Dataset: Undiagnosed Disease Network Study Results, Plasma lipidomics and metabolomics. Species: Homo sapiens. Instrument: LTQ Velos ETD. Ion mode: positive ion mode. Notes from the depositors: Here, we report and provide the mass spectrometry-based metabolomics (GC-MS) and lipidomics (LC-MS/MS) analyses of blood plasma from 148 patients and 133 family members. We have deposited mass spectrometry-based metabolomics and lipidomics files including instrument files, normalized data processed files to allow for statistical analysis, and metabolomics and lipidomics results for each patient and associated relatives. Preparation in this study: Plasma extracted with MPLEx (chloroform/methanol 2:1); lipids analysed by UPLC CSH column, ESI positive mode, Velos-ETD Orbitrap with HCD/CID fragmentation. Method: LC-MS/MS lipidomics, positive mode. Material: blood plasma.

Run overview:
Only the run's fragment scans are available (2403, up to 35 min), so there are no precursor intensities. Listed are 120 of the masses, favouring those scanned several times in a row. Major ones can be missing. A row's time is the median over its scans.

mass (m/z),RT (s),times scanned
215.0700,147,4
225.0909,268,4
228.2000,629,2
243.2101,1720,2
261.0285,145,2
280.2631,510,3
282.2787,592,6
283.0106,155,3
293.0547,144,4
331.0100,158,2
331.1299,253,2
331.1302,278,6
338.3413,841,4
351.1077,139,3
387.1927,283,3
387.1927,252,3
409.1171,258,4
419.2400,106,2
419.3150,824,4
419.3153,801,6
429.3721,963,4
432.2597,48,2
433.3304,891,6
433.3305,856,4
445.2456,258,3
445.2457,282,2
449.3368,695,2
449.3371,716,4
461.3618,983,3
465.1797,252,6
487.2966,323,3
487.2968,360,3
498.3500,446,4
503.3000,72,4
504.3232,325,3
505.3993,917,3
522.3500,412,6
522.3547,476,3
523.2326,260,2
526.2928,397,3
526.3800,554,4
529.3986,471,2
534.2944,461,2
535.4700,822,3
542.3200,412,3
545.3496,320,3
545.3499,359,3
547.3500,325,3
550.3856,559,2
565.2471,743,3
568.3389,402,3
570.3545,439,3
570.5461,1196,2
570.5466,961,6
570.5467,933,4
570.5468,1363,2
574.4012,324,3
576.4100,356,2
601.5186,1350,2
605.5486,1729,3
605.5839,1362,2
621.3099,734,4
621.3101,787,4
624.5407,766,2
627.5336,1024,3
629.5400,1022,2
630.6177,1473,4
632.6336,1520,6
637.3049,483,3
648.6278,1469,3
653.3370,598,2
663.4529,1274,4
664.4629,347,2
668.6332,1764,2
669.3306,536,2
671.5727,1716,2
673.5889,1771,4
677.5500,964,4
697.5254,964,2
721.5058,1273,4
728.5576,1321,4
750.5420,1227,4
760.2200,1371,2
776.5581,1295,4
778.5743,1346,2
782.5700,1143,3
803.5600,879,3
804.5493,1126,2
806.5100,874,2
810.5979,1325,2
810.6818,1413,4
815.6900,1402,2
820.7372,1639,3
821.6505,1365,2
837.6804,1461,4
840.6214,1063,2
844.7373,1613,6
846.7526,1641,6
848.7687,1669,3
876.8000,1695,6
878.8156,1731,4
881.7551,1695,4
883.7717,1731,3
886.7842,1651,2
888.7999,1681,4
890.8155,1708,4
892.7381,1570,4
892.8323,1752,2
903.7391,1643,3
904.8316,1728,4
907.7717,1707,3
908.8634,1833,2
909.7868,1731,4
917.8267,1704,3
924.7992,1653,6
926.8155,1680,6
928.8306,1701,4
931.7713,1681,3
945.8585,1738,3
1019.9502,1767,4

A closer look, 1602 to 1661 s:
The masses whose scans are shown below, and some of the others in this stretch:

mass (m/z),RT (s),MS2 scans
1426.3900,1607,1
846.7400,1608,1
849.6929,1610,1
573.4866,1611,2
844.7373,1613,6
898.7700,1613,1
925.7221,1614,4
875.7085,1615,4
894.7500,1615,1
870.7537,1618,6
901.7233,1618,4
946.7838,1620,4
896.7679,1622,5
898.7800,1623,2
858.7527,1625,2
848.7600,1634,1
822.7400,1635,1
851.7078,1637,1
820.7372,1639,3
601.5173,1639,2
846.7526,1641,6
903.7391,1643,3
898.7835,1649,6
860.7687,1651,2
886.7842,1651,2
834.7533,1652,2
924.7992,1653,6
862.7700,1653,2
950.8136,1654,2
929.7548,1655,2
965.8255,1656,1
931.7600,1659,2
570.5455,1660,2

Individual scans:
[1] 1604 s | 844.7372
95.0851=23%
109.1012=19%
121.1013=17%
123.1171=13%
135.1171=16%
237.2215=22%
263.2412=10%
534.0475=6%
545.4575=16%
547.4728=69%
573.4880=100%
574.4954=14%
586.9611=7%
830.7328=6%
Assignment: triacylglycerol; TG 50:4; C53H94O6; [M+NH4]+.
Assigned peaks: 574.4954 C37H66O4+• | 573.4880 C37H65O4+ | 547.4728 C35H63O4+ | 545.4575 C35H61O4+ | 237.2215 C16H29O+ | 135.1171 C10H15+ | 123.1171 C9H15+ | 121.1013 C9H13+ | 109.1012 C8H13+ | 95.0851 C7H11+

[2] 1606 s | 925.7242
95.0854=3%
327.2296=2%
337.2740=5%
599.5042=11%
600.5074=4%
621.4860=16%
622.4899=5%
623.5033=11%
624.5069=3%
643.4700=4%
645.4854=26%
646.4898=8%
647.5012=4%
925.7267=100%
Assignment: C59H98NaO6+; most likely C59H98O6 as [M+Na]+. No structure assigned. Class: Glycerolipids.
Assigned peaks: 925.7267 C59H98NaO6+ precursor | 599.5042 C39H67O4+ | 337.2740 C21H37O3+ | 327.2296 C20H32NaO2+ | 95.0854 C7H11+

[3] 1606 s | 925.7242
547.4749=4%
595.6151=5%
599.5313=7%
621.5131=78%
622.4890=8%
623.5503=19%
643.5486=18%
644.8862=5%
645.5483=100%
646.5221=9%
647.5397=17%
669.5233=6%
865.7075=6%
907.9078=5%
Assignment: The ion is C59H98NaO6+. This scan alone may not settle the call.

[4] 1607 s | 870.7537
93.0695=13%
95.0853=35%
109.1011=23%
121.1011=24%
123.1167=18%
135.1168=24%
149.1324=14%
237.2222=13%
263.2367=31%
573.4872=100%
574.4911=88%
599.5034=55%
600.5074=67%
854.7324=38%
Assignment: triacylglycerol; TG 52:5; C55H96O6; [M+NH4]+.
Assigned peaks: 854.7324 C55H98O6+• | 599.5034 C39H67O4+ | 573.4872 C37H65O4+ | 263.2367 C18H31O+ | 237.2222 C16H29O+ | 149.1324 C11H17+ | 135.1168 C10H15+ | 123.1167 C9H15+ | 121.1011 C9H13+ | 109.1011 C8H13+ | 95.0853 C7H11+ | 93.0695 C7H9+

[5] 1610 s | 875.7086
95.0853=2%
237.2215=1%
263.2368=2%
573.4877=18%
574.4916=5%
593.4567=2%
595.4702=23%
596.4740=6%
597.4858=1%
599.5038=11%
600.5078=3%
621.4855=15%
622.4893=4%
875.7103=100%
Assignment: Comes out with scan 4, and together they fit one molecule, C55H96O6, as [M+NH4]+ there and [M+Na]+ here. So this ion is probably C55H96NaO6+.
Assigned peaks: 875.7103 C55H96NaO6+ precursor | 599.5038 C39H67O4+ | 593.4567 C39H61O4+ | 263.2368 C18H31O+ | 237.2215 C16H29O+ | 95.0853 C7H11+

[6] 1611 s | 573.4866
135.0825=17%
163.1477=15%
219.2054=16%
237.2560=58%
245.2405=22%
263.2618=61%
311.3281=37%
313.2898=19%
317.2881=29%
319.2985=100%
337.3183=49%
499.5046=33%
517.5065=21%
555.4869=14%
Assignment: Ion formula probably C37H65O4+.

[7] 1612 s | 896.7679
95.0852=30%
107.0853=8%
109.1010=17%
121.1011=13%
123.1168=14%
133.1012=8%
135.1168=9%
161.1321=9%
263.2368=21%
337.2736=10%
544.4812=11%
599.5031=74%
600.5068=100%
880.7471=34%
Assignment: Lipid: TG 54:6 (C57H98O6, [M+NH4]+).
Assigned peaks: 880.7471 C57H100O6+• | 599.5031 C39H67O4+ | 337.2736 C21H37O3+ | 263.2368 C18H31O+ | 161.1321 C12H17+ | 135.1168 C10H15+ | 133.1012 C10H13+ | 123.1168 C9H15+ | 121.1011 C9H13+ | 109.1010 C8H13+ | 107.0853 C8H11+ | 95.0852 C7H11+

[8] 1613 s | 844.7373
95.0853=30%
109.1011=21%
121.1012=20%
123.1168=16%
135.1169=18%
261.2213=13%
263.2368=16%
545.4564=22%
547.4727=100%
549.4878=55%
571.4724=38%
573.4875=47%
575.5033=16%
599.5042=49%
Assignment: triacylglycerol; TG 50:4; C53H94O6; [M+NH4]+.
Assigned peaks: 599.5042 C39H67O4+ | 575.5033 C37H67O4+ | 573.4875 C37H65O4+ | 571.4724 C37H63O4+ | 549.4878 C35H65O4+ | 547.4727 C35H63O4+ | 545.4564 C35H61O4+ | 263.2368 C18H31O+ | 261.2213 C18H29O+ | 135.1169 C10H15+ | 123.1168 C9H15+ | 121.1012 C9H13+ | 109.1011 C8H13+ | 95.0853 C7H11+

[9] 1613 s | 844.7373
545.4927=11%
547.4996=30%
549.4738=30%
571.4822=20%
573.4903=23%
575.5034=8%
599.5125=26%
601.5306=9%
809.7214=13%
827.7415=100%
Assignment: The ion is C53H98NO6+.

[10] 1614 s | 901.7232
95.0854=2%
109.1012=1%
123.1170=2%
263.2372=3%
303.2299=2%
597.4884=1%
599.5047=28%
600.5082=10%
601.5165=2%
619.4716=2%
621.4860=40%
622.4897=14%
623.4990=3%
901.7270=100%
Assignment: Elutes with scan 7, and the two masses fit one molecule, C57H98O6, as [M+NH4]+ there and [M+Na]+ here. So this ion is probably C57H98NaO6+.
Assigned peaks: 901.7270 C57H98NaO6+ precursor | 623.4990 C39H68NaO4+ | 599.5047 C39H67O4+ | 303.2299 C18H32NaO2+ | 263.2372 C18H31O+ | 95.0854 C7H11+

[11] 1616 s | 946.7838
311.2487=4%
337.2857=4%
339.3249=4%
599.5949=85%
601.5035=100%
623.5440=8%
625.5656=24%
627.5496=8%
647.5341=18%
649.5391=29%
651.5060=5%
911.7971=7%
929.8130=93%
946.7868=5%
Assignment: Ion formula probably C61H104NO6+. Class: Glycerolipids.
Assigned peaks: 946.7868 C61H104NO6+ precursor | 649.5391 C40H73O6+ | 627.5496 C45H71O+ | 601.5035 C38H67NO4+• | 599.5949 C38H79O4+

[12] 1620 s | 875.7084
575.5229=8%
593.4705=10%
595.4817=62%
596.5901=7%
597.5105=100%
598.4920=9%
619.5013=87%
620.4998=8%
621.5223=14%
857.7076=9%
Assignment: This mass peaks at the same time as that of scan 4, and together they fit one molecule, C55H96O6, as [M+NH4]+ there and [M+Na]+ here. That would make the ion C55H96NaO6+.

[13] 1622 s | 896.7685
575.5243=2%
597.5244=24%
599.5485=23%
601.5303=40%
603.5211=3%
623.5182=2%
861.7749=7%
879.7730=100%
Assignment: Ion formula probably C57H102NO6+.

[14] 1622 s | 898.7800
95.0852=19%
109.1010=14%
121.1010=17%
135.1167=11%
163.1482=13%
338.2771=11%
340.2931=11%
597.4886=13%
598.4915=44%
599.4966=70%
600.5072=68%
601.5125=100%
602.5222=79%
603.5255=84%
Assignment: The ion is C57H104NO6+. This scan alone may not settle the call.

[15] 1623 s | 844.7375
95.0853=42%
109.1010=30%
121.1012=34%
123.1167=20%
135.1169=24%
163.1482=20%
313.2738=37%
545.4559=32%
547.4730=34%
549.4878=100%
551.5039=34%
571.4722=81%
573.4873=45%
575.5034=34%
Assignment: [M+NH4]+ of TG 50:4, C53H94O6 (rule-based lipid annotation). Sum composition; the individual chains are not resolved.
Assigned peaks: 575.5034 C37H67O4+ | 573.4873 C37H65O4+ | 571.4722 C37H63O4+ | 551.5039 C35H67O4+ | 549.4878 C35H65O4+ | 547.4730 C35H63O4+ | 545.4559 C35H61O4+ | 313.2738 C19H37O3+ | 163.1482 C12H19+ | 135.1169 C10H15+ | 123.1167 C9H15+ | 121.1012 C9H13+ | 109.1010 C8H13+ | 95.0853 C7H11+

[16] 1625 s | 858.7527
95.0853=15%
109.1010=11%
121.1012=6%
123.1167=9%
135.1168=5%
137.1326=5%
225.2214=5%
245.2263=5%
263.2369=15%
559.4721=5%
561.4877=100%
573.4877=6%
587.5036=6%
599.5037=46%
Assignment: Lipid: TG 51:4 (C54H96O6, [M+NH4]+).
Assigned peaks: 599.5037 C39H67O4+ | 587.5036 C38H67O4+ | 573.4877 C37H65O4+ | 561.4877 C36H65O4+ | 559.4721 C36H63O4+ | 263.2369 C18H31O+ | 245.2263 C18H29+ | 225.2214 C15H29O+ | 137.1326 C10H17+ | 135.1168 C10H15+ | 123.1167 C9H15+ | 121.1012 C9H13+ | 109.1010 C8H13+ | 95.0853 C7H11+

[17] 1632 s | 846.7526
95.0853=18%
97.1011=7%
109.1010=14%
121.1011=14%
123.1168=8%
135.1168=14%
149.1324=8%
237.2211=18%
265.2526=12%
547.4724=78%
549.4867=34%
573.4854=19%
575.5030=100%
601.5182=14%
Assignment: [M+NH4]+ of TG 50:3, C53H96O6 (rule-based lipid annotation). Only the total of carbons and double bonds is known.
Assigned peaks: 601.5182 C39H69O4+ | 575.5030 C37H67O4+ | 573.4854 C37H65O4+ | 549.4867 C35H65O4+ | 547.4724 C35H63O4+ | 265.2526 C18H33O+ | 237.2211 C16H29O+ | 149.1324 C11H17+ | 135.1168 C10H15+ | 123.1168 C9H15+ | 121.1011 C9H13+ | 109.1010 C8H13+ | 97.1011 C7H13+ | 95.0853 C7H11+

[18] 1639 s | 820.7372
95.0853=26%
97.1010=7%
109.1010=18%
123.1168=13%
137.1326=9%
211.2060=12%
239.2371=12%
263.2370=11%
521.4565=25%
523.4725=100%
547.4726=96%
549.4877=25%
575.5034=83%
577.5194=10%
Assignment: Level 3: TG 48:2 | C51H94O6 | [M+NH4]+.
Assigned peaks: 577.5194 C37H69O4+ | 575.5034 C37H67O4+ | 549.4877 C35H65O4+ | 547.4726 C35H63O4+ | 523.4725 C33H63O4+ | 521.4565 C33H61O4+ | 263.2370 C18H31O+ | 239.2371 C16H31O+ | 211.2060 C14H27O+ | 137.1326 C10H17+ | 123.1168 C9H15+ | 109.1010 C8H13+ | 97.1010 C7H13+ | 95.0853 C7H11+

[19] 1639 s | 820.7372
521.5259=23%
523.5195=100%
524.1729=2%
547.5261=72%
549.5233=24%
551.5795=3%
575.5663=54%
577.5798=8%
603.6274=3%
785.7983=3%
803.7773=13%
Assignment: Ion formula probably C51H98NO6+. This scan alone may not settle the call.

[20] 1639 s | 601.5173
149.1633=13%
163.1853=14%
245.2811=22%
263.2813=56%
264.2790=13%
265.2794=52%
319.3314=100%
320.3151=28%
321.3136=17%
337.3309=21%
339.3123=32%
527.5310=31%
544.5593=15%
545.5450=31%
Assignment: Ion formula probably C39H69O4+. This scan alone may not settle the call.

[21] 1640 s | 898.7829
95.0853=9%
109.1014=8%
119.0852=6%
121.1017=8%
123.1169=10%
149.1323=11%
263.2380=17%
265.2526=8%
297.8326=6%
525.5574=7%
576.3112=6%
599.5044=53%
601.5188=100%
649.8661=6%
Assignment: [M+NH4]+ of TG 54:5, C57H100O6 (rule-based lipid annotation). Only the total of carbons and double bonds is known.
Assigned peaks: 601.5188 C39H69O4+ | 599.5044 C39H67O4+ | 265.2526 C18H33O+ | 263.2380 C18H31O+ | 149.1323 C11H17+ | 123.1169 C9H15+ | 121.1017 C9H13+ | 119.0852 C9H11+ | 109.1014 C8H13+ | 95.0853 C7H11+

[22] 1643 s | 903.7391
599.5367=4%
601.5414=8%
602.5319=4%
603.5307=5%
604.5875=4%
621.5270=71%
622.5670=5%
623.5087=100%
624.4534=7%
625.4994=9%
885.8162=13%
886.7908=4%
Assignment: The ion is C57H100NaO6+. This scan alone may not settle the call.

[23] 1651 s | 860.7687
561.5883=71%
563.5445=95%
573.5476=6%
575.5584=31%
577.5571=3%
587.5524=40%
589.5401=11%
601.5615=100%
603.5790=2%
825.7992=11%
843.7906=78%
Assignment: Ion formula probably C54H102NO6+.

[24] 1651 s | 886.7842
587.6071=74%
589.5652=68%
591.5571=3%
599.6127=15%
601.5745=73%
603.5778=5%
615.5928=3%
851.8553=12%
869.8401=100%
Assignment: The ion is C56H104NO6+. This scan alone may not settle the call.

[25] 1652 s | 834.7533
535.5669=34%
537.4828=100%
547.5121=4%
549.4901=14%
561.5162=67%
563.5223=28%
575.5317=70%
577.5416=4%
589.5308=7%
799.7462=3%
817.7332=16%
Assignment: Ion formula probably C52H100NO6+.

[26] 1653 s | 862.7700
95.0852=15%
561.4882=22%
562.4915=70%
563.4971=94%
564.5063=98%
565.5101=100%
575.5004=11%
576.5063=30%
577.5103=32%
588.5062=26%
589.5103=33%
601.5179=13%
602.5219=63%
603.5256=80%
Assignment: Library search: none. Formula: undetermined. Small ions: 95.0852 C7H11+.

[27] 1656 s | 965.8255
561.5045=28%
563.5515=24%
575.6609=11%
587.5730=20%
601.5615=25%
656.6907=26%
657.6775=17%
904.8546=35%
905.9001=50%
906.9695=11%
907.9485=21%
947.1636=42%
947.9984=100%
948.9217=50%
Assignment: Ion formula probably C61H109N2O6+. Another ion of the same compound would help confirm this.

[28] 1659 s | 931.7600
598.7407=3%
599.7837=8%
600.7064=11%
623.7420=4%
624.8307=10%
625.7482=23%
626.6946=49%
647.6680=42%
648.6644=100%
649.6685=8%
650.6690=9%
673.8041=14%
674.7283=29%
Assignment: Ion formula probably C59H102NaO6+. The selected precursor is its M+2 isotope peak.

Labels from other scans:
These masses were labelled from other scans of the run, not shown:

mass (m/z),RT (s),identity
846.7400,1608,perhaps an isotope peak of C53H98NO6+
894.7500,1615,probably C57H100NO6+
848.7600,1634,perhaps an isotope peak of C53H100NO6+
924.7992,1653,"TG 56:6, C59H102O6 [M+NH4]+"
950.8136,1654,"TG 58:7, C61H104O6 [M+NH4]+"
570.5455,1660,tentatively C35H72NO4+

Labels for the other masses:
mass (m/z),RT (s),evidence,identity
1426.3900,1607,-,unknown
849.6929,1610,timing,probably [M+Na]+ of the molecule that gives 844.7373 (TG 50:4)
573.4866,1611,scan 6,tentatively C37H65O4+
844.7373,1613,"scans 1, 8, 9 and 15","TG 50:4, C53H94O6 [M+NH4]+"
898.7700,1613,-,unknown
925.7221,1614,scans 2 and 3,probably C59H98O6 [M+Na]+
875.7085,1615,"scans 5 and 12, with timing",probably [M+Na]+ of the molecule that gives 870.7537 (TG 52:5)
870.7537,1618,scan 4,"TG 52:5, C55H96O6 [M+NH4]+"
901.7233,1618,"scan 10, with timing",probably [M+Na]+ of the molecule that gives 896.7679 (TG 54:6)
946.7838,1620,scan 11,tentatively C61H104NO6+
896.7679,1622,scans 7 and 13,"TG 54:6, C57H98O6 [M+NH4]+"
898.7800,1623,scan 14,probably C57H104NO6+
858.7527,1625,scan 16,"TG 51:4, C54H96O6 [M+NH4]+"
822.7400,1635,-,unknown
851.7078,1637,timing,probably [M+Na]+ of the molecule that gives 846.7526 (TG 50:3)
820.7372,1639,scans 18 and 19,"TG 48:2, C51H94O6 [M+NH4]+"
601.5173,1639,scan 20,tentatively C39H69O4+
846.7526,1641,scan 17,"TG 50:3, C53H96O6 [M+NH4]+"
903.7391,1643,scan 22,probably C57H100NaO6+
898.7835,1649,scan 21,"TG 54:5, C57H100O6 [M+NH4]+"
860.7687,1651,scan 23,tentatively C54H102NO6+
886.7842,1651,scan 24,probably C56H104NO6+
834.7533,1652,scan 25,tentatively C52H100NO6+
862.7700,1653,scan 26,unknown
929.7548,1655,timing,probably [M+Na]+ of the molecule that gives 924.7992 (TG 56:6)
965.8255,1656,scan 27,tentatively C61H109N2O6+
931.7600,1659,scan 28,perhaps an isotope peak of C59H102NaO6+

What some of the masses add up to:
- At 1613 s, 2 masses probably come from one molecule, TG 50:4 (C53H94O6): 844.7373 [M+NH4]+ and 849.6929 [M+Na]+.
- At 1618 s, 2 masses probably come from one molecule, TG 52:5 (C55H96O6): 870.7537 [M+NH4]+ and 875.7085 [M+Na]+.
- At 1622 s, 2 masses probably come from one molecule, TG 54:6 (C57H98O6): 896.7679 [M+NH4]+ and 901.7233 [M+Na]+.
- At 1641 s, 2 masses probably come from one molecule, TG 50:3 (C53H96O6): 846.7526 [M+NH4]+ and 851.7078 [M+Na]+.
- At 1653 s, 2 masses probably come from one molecule, TG 56:6 (C59H102O6): 924.7992 [M+NH4]+ and 929.7548 [M+Na]+.